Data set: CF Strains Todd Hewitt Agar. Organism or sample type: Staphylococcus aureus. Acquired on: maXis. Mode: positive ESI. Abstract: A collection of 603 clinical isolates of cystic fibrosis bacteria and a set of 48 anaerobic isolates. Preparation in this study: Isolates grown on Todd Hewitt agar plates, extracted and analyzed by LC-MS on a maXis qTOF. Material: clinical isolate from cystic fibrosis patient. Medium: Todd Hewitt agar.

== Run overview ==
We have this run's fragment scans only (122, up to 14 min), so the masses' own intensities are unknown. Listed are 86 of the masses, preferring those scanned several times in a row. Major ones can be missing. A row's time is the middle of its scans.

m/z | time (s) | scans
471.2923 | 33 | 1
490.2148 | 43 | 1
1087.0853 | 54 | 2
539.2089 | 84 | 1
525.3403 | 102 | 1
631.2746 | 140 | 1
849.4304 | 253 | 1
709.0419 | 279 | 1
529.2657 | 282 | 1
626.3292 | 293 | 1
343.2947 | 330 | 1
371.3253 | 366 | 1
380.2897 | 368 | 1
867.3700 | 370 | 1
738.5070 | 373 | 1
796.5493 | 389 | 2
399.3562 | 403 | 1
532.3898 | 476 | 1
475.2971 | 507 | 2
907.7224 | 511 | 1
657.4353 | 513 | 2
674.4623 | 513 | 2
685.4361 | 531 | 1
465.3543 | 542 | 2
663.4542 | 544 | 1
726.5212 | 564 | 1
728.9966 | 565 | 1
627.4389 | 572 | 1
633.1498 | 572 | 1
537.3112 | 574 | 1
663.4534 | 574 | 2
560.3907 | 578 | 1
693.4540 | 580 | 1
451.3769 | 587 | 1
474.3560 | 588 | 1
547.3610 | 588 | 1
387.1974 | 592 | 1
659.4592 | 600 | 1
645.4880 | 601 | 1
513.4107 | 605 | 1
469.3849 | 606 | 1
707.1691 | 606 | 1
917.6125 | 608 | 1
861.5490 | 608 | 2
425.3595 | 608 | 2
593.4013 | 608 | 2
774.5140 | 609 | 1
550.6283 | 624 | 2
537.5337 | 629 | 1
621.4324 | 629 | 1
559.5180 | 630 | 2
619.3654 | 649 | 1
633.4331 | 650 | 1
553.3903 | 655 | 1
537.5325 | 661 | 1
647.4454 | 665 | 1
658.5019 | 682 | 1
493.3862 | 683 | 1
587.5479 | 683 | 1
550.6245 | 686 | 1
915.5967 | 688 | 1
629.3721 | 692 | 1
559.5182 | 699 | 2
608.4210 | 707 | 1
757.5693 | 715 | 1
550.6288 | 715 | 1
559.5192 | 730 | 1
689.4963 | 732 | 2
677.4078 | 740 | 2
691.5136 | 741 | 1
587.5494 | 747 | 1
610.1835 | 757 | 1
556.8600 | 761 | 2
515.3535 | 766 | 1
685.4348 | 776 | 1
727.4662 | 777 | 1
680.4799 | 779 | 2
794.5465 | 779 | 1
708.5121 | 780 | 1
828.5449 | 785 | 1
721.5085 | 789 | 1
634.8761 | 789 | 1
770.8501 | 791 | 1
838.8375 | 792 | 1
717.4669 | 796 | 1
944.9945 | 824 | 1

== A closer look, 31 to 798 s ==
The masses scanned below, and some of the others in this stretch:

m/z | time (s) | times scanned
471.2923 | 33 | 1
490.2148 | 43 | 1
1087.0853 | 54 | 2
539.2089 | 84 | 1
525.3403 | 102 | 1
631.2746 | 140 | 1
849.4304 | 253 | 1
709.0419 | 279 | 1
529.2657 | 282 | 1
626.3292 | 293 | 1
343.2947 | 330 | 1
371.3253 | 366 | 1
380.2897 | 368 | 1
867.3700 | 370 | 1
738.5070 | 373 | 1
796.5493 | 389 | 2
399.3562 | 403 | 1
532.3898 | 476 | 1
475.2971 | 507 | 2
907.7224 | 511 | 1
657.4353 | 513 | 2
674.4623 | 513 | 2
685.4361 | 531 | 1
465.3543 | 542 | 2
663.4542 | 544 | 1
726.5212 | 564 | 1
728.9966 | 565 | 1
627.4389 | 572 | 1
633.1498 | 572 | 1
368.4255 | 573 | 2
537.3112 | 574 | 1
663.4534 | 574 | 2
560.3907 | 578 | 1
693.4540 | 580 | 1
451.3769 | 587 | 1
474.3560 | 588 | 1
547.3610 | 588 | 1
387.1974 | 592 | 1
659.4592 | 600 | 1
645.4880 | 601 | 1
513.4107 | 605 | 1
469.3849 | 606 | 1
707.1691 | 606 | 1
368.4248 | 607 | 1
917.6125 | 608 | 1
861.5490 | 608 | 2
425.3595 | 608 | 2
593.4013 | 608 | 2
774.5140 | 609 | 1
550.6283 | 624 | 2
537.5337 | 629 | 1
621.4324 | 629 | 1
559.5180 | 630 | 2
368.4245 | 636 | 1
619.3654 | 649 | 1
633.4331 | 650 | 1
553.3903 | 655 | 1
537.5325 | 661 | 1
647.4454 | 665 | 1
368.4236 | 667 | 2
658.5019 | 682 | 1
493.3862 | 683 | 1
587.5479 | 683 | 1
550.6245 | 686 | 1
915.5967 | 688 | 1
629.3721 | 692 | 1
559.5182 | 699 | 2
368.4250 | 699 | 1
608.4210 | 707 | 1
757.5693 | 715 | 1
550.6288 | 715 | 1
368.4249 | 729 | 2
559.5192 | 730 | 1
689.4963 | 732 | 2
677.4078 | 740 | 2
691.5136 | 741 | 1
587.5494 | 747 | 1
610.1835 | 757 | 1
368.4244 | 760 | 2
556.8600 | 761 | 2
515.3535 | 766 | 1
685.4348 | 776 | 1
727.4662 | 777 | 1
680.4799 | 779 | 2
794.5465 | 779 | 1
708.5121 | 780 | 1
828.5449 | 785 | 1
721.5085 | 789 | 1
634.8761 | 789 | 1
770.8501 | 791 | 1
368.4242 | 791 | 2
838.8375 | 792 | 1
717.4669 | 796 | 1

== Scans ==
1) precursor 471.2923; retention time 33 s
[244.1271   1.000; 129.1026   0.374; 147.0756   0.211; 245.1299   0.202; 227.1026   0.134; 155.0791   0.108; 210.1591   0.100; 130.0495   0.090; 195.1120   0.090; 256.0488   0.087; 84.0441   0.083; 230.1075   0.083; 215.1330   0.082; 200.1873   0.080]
C21H39N6O6+; most likely C21H38N6O6 as [M+H]+. No structure assigned. This scan alone may not settle the call.
Annotated peaks: 84.0441 C4H6NO+; 129.1026 C6H13N2O+; 130.0495 C5H8NO3+; 147.0756 C5H11N2O3+; 195.1120 C10H15N2O2+; 200.1873 C9H22N5+; 210.1591 C11H20N3O+
Structure candidates for C21H38N6O6 [M+H]+, most likely first: CC(C)C(NC(=O)C(N)CCCCN)C(=O)N1CCCC1C(=O)NC(CCC(N)=O)C(=O)O (in silico): 0.14; something else: 0.86

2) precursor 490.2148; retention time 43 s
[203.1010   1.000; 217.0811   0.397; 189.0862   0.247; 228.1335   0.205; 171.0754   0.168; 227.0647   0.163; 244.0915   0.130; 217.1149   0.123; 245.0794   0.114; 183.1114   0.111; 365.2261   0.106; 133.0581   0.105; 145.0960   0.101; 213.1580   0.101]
By mass alone: 145.0960 C6H13N2O2+.

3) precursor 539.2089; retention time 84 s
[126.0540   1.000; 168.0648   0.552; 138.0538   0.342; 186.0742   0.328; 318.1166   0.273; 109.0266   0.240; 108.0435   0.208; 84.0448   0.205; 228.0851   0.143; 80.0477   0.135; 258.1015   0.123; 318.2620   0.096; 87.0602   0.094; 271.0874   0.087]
Likely (DAG)(NAM)-None, CC(=O)NC1C(OC2C(CO)OC(O)C(NC(C)=O)C2OC(C)C(=O)O)OC(COC(C)=O)C(O)C1O or a close isomer (C21H34N2O14, [M+H]+). Class: Organooxygen compounds.
Annotated peaks: 84.0448 C4H6NO+; 108.0435 C6H6NO+; 126.0540 C6H8NO2+; 138.0538 C7H8NO2+; 168.0648 C8H10NO3+; 186.0742 C8H12NO4+; 228.0851 C10H14NO5+; 271.0874 C18H11N2O+; 318.1166 C13H20NO8+
Structure candidates for C21H34N2O14 [M+H]+, most likely first: (DAG)(NAM)-None, CC(=O)NC1C(OC2C(CO)OC(O)C(NC(C)=O)C2OC(C)C(=O)O)OC(COC(C)=O)C(O)C1O: 0.07; (NAG)(DAM)-None, CC(=O)NC1C(OC2C(COC(C)=O)OC(O)C(NC(C)=O)C2OC(C)C(=O)O)OC(CO)C(O)C1O: 0.04; something else: 0.89

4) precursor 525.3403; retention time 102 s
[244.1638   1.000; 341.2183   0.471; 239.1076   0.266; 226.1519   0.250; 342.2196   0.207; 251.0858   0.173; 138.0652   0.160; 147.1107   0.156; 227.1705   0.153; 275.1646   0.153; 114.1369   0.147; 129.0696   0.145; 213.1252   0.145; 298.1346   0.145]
By mass alone: 129.0696 C10H9+.

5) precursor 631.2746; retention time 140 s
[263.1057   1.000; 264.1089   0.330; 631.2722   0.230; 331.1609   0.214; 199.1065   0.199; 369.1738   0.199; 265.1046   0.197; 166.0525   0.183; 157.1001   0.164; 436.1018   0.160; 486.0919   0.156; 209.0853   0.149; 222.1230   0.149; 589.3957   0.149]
C26H43N6O10S+; most likely C26H42N6O10S as [M+H]+. No structure assigned. This scan alone may not settle the call.
Annotated peaks: 157.1001 C12H13+; 166.0525 C5H12NO3S+; 199.1065 C9H15N2O3+; 222.1230 C11H16N3O2+; 436.1018 C15H22N3O10S+; 631.2722 C26H43N6O10S+ precursor
Structure candidates for C26H42N6O10S [M+H]+, most likely first: CS(=O)CCC(NC(=O)C1CCCN1C(=O)C(CCC(=O)O)NC(=O)C(CCCCN)NC(=O)C1CCC(=O)N1)C(=O)O (in silico): 0.17; something else: 0.83

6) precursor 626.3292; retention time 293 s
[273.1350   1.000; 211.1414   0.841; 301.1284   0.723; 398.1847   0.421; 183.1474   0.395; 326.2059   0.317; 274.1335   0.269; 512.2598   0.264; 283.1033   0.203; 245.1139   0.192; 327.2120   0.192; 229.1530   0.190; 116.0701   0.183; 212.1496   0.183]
C31H44N7O7+; most likely C31H43N7O7 as [M+H]+. No structure assigned. This scan alone may not settle the call.
Annotated peaks: 116.0701 C5H10NO2+; 212.1496 C9H18N5O+; 229.1530 C11H21N2O3+; 283.1033 C11H15N4O5+

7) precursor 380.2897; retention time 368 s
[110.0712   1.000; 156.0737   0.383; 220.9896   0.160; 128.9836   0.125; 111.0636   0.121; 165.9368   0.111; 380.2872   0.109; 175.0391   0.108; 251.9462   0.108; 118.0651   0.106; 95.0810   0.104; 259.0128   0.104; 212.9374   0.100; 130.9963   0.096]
C21H38N3O3+; most likely C21H37N3O3 as [M+H]+. No structure assigned.

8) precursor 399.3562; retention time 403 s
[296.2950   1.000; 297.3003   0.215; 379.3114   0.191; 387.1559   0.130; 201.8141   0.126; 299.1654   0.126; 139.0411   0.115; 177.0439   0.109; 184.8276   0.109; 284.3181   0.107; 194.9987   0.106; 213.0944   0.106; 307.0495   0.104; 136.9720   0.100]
Best ion formula, uncertain: C23H47N2O3+.

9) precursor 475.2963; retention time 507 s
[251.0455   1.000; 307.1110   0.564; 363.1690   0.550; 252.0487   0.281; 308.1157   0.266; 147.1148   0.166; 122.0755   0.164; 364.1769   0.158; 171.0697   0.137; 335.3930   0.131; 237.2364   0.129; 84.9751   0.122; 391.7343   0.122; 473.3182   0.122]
Best ion formula, uncertain: C28H44O4P+.
Annotated peaks: 251.0455 C12H12O4P+; 307.1110 C16H20O4P+; 363.1690 C20H28O4P+
Structure candidates for C28H43O4P [M+H]+, most likely first: CC(C)(C)CC(C)(C)c1ccc(OP(=O)(O)Oc2ccc(C(C)(C)CC(C)(C)C)cc2)cc1: 0.29; bis(4-octylphenyl) hydrogen phosphate, CCCCCCCCc1ccc(OP(=O)(O)Oc2ccc(CCCCCCCC)cc2)cc1: 0.09; bis(4-tert-butylphenyl) 2-ethylhexyl phosphate, CCCCC(CC)COP(=O)(Oc1ccc(C(C)(C)C)cc1)Oc1ccc(C(C)(C)C)cc1: 0.06; bis(2,4-ditert-butylphenyl) hydrogen phosphate, CC(C)(C)c1ccc(OP(=O)(O)Oc2ccc(C(C)(C)C)cc2C(C)(C)C)c(C(C)(C)C)c1: 0.04; something else: 0.52

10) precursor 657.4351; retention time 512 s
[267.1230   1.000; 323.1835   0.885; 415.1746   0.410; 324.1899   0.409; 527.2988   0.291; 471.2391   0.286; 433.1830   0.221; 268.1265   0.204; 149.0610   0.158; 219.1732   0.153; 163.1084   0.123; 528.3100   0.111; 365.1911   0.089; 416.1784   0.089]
Tentatively CC(C)(C)c1cc(CCC(=O)OCC(CO)(CO)COC(=O)CCc2cc(C(C)(C)C)c(O)c(C(C)(C)C)c2)cc(C(C)(C)C)c1O (C39H60O8, [M+H]+). Class: Benzene and substituted derivatives.
Annotated peaks: 219.1732 C15H23O+; 267.1230 C14H19O5+; 323.1835 C18H27O5+; 415.1746 C23H27O7+; 433.1830 C23H29O8+; 471.2391 C27H35O7+; 527.2988 C31H43O7+
Structure candidates for C39H60O8 [M+H]+, most likely first: CC(C)(C)c1cc(CCC(=O)OCC(CO)(CO)COC(=O)CCc2cc(C(C)(C)C)c(O)c(C(C)(C)C)c2)cc(C(C)(C)C)c1O: 0.62; CC(C)(C)c1cc(CCC(=O)OCC(C)(COC(=O)CCc2cc(C(C)(C)C)c(O)c(C(C)(C)C)c2)C(O)O)cc(C(C)(C)C)c1O: 0.07; something else: 0.31

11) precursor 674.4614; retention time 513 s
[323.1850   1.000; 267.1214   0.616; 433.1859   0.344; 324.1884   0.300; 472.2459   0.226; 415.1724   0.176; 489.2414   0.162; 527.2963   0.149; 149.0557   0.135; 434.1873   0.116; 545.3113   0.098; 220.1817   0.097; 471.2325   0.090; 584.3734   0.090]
Elutes with scan 10, and together they fit one molecule, C39H60O8, as [M+H]+ there and [M+NH4]+ here. Likely CC(C)(C)c1cc(CCC(=O)OCC(CO)(CO)COC(=O)CCc2cc(C(C)(C)C)c(O)c(C(C)(C)C)c2)cc(C(C)(C)C)c1O (C39H60O8, [M+NH4]+).
Annotated peaks: 267.1214 C14H19O5+; 323.1850 C18H27O5+; 433.1859 C23H29O8+; 545.3113 C31H45O8+
Structure candidates for C39H60O8 [M+NH4]+, most likely first: CC(C)(C)c1cc(CCC(=O)OCC(CO)(CO)COC(=O)CCc2cc(C(C)(C)C)c(O)c(C(C)(C)C)c2)cc(C(C)(C)C)c1O: 0.73; something else: 0.27

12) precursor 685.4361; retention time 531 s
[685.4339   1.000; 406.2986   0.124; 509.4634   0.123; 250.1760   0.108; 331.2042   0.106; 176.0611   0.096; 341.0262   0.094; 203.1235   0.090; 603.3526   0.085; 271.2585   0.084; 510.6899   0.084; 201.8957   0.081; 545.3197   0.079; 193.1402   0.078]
Composition C42H63NaO4P+; not identified further. Another ion of the same compound would help confirm this.

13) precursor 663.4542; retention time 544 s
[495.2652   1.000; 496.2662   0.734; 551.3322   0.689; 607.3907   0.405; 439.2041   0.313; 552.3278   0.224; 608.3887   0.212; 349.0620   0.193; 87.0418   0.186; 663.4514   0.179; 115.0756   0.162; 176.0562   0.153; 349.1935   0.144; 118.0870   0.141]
[M+H]+ of C42H63O4P; a weak lead is Tris(2,4-di-tert-butylphenyl)phosphate, CC(C)(C)c1ccc(OP(=O)(Oc2ccc(C(C)(C)C)cc2C(C)(C)C)Oc2ccc(C(C)(C)C)cc2C(C)(C)C)c(C(C)(C)C)c1 or something close to it. Much of the strong signal is not assigned to this ion.

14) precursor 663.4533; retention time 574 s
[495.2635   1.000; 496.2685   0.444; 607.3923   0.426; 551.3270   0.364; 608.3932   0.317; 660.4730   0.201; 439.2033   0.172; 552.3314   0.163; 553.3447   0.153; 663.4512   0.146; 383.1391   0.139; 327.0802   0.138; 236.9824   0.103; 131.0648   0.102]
C42H64O4P+; most likely C42H63O4P as [M+H]+. No structure assigned. Class: Organic phosphoric acids and derivatives.
Annotated peaks: 383.1391 C22H24O4P+; 439.2033 C26H32O4P+; 495.2635 C30H40O4P+; 551.3270 C34H48O4P+; 553.3447 C34H50O4P+; 607.3923 C38H56O4P+; 663.4512 C42H64O4P+ precursor
Structure candidates for C42H63O4P [M+H]+, most likely first: Tris(2,4-di-tert-butylphenyl)phosphate, CC(C)(C)c1ccc(OP(=O)(Oc2ccc(C(C)(C)C)cc2C(C)(C)C)Oc2ccc(C(C)(C)C)cc2C(C)(C)C)c(C(C)(C)C)c1: 0.43; tris(2,6-ditert-butylphenyl) phosphate, CC(C)(C)c1cccc(C(C)(C)C)c1OP(=O)(Oc1c(C(C)(C)C)cccc1C(C)(C)C)Oc1c(C(C)(C)C)cccc1C(C)(C)C: 0.10; tris(2,3-ditert-butylphenyl) phosphate, CC(C)(C)c1cccc(OP(=O)(Oc2cccc(C(C)(C)C)c2C(C)(C)C)Oc2cccc(C(C)(C)C)c2C(C)(C)C)c1C(C)(C)C: 0.05; tris(2,5-ditert-butylphenyl) phosphate, CC(C)(C)c1ccc(C(C)(C)C)c(OP(=O)(Oc2cc(C(C)(C)C)ccc2C(C)(C)C)Oc2cc(C(C)(C)C)ccc2C(C)(C)C)c1: 0.04; something else: 0.38

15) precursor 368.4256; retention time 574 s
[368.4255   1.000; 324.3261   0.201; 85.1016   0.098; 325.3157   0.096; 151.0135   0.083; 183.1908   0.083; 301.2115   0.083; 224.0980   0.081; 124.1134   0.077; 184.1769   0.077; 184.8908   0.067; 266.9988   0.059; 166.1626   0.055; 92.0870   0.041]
Best ion formula, uncertain: C25H54N+. This scan alone may not settle the call.

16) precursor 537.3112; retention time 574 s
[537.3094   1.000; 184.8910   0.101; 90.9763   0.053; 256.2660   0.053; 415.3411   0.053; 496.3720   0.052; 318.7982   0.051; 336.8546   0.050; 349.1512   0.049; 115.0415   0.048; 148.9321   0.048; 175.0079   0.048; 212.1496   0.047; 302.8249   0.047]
Best ion formula, uncertain: C31H47NaO4P+. Another ion of the same compound would help confirm this.

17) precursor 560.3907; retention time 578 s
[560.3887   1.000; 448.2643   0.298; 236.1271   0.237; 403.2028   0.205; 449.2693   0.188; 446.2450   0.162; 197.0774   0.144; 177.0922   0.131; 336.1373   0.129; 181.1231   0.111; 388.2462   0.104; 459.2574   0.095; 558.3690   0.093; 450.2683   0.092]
Best ion formula, uncertain: C31H55NNaO6+. This scan alone may not settle the call.

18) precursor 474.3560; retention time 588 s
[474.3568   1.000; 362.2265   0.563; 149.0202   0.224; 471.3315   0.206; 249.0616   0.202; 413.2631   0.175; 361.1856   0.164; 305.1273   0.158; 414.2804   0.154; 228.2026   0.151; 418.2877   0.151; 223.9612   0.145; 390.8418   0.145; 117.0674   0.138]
Best ion formula, uncertain: C29H48NO4+. This scan alone may not settle the call. Much of the strong signal is not assigned to this ion.

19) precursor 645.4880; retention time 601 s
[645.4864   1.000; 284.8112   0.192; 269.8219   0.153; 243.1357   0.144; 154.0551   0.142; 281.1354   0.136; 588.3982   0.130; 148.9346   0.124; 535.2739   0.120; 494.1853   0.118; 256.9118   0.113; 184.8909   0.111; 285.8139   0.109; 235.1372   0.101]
Best ion formula, uncertain: C34H70NaO9+. Another ion of the same compound would help confirm this.

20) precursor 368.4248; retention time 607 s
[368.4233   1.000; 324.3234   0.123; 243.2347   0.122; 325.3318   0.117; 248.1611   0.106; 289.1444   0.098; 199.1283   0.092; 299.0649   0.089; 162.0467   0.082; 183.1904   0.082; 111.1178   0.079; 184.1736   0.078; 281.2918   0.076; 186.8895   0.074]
Best ion formula, uncertain: C25H54N+. This scan alone may not settle the call.

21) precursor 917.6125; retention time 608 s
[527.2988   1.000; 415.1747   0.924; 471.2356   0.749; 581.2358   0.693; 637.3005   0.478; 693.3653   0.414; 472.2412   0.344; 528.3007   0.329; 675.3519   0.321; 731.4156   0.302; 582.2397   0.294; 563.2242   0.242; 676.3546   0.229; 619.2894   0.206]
Tentatively CC(C)(C)c1cc(CCC(=O)OCC(CO)(COC(=O)CCc2cc(C(C)(C)C)c(O)c(C(C)(C)C)c2)COC(=O)CCc2cc(C(C)(C)C)c(O)c(C(C)(C)C)c2)cc(C(C)(C)C)c1O (C56H84O10, [M+H]+). This scan alone may not settle the call.
Annotated peaks: 415.1747 C23H27O7+; 471.2356 C27H35O7+; 527.2988 C31H43O7+; 563.2242 C32H35O9+; 581.2358 C32H37O10+; 619.2894 C36H43O9+; 637.3005 C36H45O10+; 675.3519 C40H51O9+; 693.3653 C40H53O10+; 731.4156 C44H59O9+
Structure candidates for C56H84O10 [M+H]+, most likely first: CC(C)(C)c1cc(CCC(=O)OCC(CO)(COC(=O)CCc2cc(C(C)(C)C)c(O)c(C(C)(C)C)c2)COC(=O)CCc2cc(C(C)(C)C)c(O)c(C(C)(C)C)c2)cc(C(C)(C)C)c1O: 0.67; something else: 0.33

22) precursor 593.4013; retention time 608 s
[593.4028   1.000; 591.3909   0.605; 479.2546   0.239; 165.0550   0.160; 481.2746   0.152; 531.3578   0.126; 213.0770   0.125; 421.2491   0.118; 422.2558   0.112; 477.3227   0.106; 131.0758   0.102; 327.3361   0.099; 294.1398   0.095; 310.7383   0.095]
Best ion formula, uncertain: C32H58NaO8+. This scan alone may not settle the call.

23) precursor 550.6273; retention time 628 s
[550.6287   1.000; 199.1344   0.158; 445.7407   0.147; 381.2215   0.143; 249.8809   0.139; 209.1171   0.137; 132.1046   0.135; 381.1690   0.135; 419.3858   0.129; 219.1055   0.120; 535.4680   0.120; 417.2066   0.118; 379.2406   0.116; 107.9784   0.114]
Best ion formula, uncertain: C38H80N+. Much of the strong signal is not assigned to this ion.

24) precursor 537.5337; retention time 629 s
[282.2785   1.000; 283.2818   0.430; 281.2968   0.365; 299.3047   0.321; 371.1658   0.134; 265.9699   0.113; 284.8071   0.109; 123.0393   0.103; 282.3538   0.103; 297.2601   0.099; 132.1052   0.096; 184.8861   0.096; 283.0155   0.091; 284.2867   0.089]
Best ion formula, uncertain: C34H69N2O2+.

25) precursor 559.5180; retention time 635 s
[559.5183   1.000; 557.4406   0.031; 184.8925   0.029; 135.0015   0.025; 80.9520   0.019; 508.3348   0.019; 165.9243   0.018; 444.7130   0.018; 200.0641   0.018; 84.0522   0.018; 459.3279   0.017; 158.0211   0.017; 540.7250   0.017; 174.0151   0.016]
Best ion formula, uncertain: C34H68N2NaO2+. Another ion of the same compound would help confirm this.

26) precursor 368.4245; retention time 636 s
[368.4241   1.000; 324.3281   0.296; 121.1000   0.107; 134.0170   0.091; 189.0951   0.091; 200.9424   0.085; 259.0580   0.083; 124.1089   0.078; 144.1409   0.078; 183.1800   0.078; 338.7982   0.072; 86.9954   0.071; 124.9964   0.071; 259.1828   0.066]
Best ion formula, uncertain: C25H54N+. This scan alone may not settle the call.

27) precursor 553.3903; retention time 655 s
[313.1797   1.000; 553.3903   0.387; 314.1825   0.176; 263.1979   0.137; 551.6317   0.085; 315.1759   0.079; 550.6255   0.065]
Best ion formula, uncertain: C30H58NaO5S+.
Structure candidates for C30H58O5S [M+Na]+, most likely first: Didodecyl 3,3'-sulphinylbispropionate, CCCCCCCCCCCCOC(=O)CC[S+]([O-])CCC(=O)OCCCCCCCCCCCC: 0.37; something else: 0.63

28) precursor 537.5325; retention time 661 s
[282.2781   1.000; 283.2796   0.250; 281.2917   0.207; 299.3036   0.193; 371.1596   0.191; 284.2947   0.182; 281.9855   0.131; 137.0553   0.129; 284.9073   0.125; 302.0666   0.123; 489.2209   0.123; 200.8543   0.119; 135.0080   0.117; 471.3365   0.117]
Best ion formula, uncertain: C34H69N2O2+. This scan alone may not settle the call. Much of the strong signal is not assigned to this ion.

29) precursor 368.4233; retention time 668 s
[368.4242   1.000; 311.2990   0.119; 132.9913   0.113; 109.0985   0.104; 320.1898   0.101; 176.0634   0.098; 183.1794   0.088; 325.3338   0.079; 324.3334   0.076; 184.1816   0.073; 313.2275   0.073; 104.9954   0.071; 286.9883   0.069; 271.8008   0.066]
Best ion formula, uncertain: C25H54N+. This scan alone may not settle the call.

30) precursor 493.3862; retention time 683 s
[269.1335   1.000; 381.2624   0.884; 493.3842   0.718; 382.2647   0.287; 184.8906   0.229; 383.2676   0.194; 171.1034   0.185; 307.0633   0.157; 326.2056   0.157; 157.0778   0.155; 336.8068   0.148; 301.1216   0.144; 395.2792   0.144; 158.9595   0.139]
Best ion formula, uncertain: C28H54NaO5+. This scan alone may not settle the call.

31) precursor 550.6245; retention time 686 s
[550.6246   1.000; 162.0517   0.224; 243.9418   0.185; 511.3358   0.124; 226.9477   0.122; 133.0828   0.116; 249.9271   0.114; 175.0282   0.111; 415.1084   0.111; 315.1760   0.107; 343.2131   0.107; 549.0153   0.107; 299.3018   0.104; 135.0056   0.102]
Best ion formula, uncertain: C38H80N+. This scan alone may not settle the call. Much of the strong signal is not assigned to this ion.

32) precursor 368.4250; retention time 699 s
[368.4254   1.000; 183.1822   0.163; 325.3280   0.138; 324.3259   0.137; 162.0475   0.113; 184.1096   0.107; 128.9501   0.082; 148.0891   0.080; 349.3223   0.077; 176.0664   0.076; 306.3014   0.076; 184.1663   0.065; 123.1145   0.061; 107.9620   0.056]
Best ion formula, uncertain: C25H54N+. This scan alone may not settle the call.

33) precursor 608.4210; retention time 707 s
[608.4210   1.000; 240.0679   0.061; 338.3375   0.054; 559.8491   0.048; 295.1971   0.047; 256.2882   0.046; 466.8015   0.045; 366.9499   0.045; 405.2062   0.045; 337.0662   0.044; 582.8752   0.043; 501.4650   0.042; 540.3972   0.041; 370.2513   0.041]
Best ion formula, uncertain: C38H55N3NaO2+. Another ion of the same compound would help confirm this.

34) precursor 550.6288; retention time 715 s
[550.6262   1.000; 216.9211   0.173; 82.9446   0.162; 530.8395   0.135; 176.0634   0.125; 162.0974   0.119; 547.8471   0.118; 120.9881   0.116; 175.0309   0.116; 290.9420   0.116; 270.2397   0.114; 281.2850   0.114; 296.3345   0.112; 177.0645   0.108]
Best ion formula, uncertain: C38H80N+. Much of the strong signal is not assigned to this ion.

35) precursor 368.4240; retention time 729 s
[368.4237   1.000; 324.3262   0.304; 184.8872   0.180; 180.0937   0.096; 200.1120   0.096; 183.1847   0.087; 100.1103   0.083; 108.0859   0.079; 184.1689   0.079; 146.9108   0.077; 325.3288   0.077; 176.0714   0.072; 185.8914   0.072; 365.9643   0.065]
Best ion formula, uncertain: C25H54N+. This scan alone may not settle the call.

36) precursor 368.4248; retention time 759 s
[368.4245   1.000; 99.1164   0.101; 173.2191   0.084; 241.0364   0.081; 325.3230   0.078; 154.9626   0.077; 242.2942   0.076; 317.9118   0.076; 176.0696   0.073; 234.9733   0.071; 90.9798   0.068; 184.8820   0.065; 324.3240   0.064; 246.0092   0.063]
Best ion formula, uncertain: C25H54N+.

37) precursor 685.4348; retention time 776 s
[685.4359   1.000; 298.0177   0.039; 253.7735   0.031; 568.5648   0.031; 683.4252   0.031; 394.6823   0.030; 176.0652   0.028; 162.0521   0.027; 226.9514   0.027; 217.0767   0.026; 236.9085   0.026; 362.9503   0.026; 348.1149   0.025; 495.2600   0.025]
Best ion formula, uncertain: C42H63NaO4P+. Another ion of the same compound would help confirm this.

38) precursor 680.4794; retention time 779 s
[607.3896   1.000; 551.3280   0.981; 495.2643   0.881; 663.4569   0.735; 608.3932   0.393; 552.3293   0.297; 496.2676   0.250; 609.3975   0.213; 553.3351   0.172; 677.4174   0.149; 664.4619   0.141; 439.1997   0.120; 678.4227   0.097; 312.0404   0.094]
Likely Tris(2,4-di-tert-butylphenyl)phosphate, CC(C)(C)c1ccc(OP(=O)(Oc2ccc(C(C)(C)C)cc2C(C)(C)C)Oc2ccc(C(C)(C)C)cc2C(C)(C)C)c(C(C)(C)C)c1 or a close isomer (C42H63O4P, [M+NH4]+).
Annotated peaks: 439.1997 C26H32O4P+; 495.2643 C30H40O4P+; 551.3280 C34H48O4P+; 607.3896 C38H56O4P+; 663.4569 C42H64O4P+
Structure candidates for C42H63O4P [M+NH4]+, most likely first: Tris(2,4-di-tert-butylphenyl)phosphate, CC(C)(C)c1ccc(OP(=O)(Oc2ccc(C(C)(C)C)cc2C(C)(C)C)Oc2ccc(C(C)(C)C)cc2C(C)(C)C)c(C(C)(C)C)c1: 0.42; something else: 0.58

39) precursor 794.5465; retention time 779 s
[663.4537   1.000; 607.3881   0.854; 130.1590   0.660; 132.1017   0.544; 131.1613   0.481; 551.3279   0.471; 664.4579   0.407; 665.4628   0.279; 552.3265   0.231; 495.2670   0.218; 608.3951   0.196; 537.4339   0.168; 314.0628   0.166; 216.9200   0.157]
By mass alone: 130.1590 C8H20N+.

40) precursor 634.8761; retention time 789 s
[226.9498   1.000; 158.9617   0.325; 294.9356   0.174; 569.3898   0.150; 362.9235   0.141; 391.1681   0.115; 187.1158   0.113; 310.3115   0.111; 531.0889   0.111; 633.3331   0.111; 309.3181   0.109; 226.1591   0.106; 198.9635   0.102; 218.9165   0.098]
Likely salt cluster ion. This scan alone may not settle the call.

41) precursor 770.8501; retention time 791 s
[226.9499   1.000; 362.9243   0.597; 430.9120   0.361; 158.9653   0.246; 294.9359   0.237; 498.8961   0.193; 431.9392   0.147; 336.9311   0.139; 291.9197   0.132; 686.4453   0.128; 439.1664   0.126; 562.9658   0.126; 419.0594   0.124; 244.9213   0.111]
Unassigned.

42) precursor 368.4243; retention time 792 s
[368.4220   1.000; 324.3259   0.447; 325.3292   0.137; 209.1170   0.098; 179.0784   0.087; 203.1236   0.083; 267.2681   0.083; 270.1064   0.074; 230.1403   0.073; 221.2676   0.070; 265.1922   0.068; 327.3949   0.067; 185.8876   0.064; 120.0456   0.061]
Best ion formula, uncertain: C25H54N+. This scan alone may not settle the call.

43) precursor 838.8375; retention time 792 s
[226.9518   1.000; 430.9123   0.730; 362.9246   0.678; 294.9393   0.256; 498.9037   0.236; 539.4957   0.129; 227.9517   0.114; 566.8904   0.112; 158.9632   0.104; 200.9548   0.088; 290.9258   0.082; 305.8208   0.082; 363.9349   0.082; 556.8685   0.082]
Likely salt cluster ion. This scan alone may not settle the call.

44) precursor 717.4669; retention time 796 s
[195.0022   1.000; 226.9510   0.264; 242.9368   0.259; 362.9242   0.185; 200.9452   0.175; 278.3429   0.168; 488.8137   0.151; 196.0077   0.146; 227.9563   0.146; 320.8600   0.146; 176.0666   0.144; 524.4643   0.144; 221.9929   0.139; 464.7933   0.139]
Best ion formula, uncertain: C36H71NaO10P+. Much of the strong signal is not assigned to this ion.

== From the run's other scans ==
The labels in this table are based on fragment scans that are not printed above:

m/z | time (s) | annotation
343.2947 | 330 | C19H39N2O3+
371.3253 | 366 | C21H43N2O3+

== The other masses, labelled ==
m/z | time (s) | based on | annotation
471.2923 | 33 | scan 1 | probably C21H38N6O6 [M+H]+
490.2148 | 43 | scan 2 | not assigned
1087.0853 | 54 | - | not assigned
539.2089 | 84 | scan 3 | likely (DAG)(NAM)-None or an isomer, C21H34N2O14 [M+H]+
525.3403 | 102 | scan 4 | not assigned
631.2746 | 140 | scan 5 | probably C26H42N6O10S [M+H]+
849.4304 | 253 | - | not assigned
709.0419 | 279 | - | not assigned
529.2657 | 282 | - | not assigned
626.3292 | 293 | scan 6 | probably C31H43N7O7 [M+H]+
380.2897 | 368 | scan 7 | probably C21H37N3O3 [M+H]+
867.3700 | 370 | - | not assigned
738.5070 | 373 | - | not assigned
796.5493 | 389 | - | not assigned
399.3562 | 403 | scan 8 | tentatively C23H47N2O3+
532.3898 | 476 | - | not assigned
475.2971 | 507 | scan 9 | tentatively C28H44O4P+
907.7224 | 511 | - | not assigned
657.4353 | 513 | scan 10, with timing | probably [M+H]+ of the molecule that gives 674.4623 (C39H60O8), usually a lab contaminant
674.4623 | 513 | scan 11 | likely CC(C)(C)c1cc(CCC(=O)OCC(CO)(CO)COC(=O)CCc2cc(C(C)(C)C)c(O)c(C(C)(C)C)c2)cc(C(C)(C)C)c1O, C39H60O8 [M+NH4]+, usually a lab contaminant
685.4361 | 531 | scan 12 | probably C42H63NaO4P+
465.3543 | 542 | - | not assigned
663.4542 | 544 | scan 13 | tentatively Tris(2,4-di-tert-butylphenyl)phosphate or an isomer, C42H63O4P [M+H]+ (the spectrum may be mixed), usually a lab contaminant
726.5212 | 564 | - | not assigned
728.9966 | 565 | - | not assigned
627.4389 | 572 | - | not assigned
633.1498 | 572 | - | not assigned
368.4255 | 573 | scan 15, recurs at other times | tentatively C25H54N+ (perhaps background, or a peak's tail)
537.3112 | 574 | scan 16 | tentatively C31H47NaO4P+
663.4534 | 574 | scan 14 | probably C42H63O4P [M+H]+
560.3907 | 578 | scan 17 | tentatively C31H55NNaO6+
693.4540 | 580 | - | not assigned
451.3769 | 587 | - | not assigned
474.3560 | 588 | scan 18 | tentatively C29H48NO4+ (the spectrum may be mixed)
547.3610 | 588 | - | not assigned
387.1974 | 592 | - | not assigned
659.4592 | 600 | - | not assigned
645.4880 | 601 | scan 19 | tentatively C34H70NaO9+
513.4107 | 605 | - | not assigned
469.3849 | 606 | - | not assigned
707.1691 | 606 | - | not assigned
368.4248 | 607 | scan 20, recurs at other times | tentatively C25H54N+ (perhaps background, or a peak's tail)
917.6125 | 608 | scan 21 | tentatively CC(C)(C)c1cc(CCC(=O)OCC(CO)(COC(=O)CCc2cc(C(C)(C)C)c(O)c(C(C)(C)C)c2)COC(=O)CCc2cc(C(C)(C)C)c(O)c(C(C)(C)C)c2)cc(C(C)(C)C)c1O, C56H84O10 [M+H]+, usually a lab contaminant
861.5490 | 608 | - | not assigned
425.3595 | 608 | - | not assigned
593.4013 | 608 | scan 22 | tentatively C32H58NaO8+
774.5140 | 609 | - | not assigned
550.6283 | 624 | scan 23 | tentatively C38H80N+ (the spectrum may be mixed)
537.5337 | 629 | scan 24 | tentatively C34H69N2O2+
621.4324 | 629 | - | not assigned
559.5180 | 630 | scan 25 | tentatively C34H68N2NaO2+
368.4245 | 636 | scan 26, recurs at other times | tentatively C25H54N+ (perhaps background, or a peak's tail)
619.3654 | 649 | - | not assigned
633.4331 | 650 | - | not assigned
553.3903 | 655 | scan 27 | tentatively C30H58NaO5S+
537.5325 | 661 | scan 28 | tentatively C34H69N2O2+ (the spectrum may be mixed)
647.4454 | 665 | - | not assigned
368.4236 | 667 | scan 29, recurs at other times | tentatively C25H54N+ (perhaps background, or a peak's tail)
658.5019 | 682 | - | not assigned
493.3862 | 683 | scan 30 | tentatively C28H54NaO5+
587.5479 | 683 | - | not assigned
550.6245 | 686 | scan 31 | tentatively C38H80N+ (the spectrum may be mixed)
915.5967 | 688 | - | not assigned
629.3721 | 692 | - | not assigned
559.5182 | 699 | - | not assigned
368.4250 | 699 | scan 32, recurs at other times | tentatively C25H54N+ (perhaps background, or a peak's tail)
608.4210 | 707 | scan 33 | tentatively C38H55N3NaO2+
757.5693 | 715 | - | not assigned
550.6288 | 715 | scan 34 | tentatively C38H80N+ (the spectrum may be mixed)
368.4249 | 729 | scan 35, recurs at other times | tentatively C25H54N+ (perhaps background, or a peak's tail)
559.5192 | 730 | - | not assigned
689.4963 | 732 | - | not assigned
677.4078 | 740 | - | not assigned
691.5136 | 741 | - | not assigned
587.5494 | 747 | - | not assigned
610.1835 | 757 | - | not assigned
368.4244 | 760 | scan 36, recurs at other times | tentatively C25H54N+ (perhaps background, or a peak's tail)
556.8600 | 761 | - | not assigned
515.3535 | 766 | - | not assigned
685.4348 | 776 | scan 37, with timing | probably [M+Na]+ of the molecule that gives 680.4799 (likely Tris(2,4-di-tert-butylphenyl)phosphate or an isomer), usually a lab contaminant
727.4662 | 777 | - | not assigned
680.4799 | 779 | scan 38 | likely Tris(2,4-di-tert-butylphenyl)phosphate or an isomer, C42H63O4P [M+NH4]+, usually a lab contaminant
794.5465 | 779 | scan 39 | not assigned
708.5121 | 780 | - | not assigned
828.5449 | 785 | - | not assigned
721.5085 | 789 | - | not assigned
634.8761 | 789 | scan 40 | probably a salt cluster ion
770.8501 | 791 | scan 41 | not assigned
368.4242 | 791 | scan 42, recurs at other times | tentatively C25H54N+ (perhaps background, or a peak's tail)
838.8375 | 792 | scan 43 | probably a salt cluster ion
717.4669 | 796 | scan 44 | tentatively C36H71NaO10P+ (the spectrum may be mixed)

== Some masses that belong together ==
- At 513 s, 2 masses probably come from one molecule, likely CC(C)(C)c1cc(CCC(=O)OCC(CO)(CO)COC(=O)CCc2cc(C(C)(C)C)c(O)c(C(C)(C)C)c2)cc(C(C)(C)C)c1O (C39H60O8), usually a lab contaminant: 674.4623 [M+NH4]+ and 657.4353 [M+H]+.
- At 779 s, 2 masses probably come from one molecule, likely Tris(2,4-di-tert-butylphenyl)phosphate or an isomer (C42H63O4P), usually a lab contaminant: 680.4799 [M+NH4]+ and 685.4348 [M+Na]+.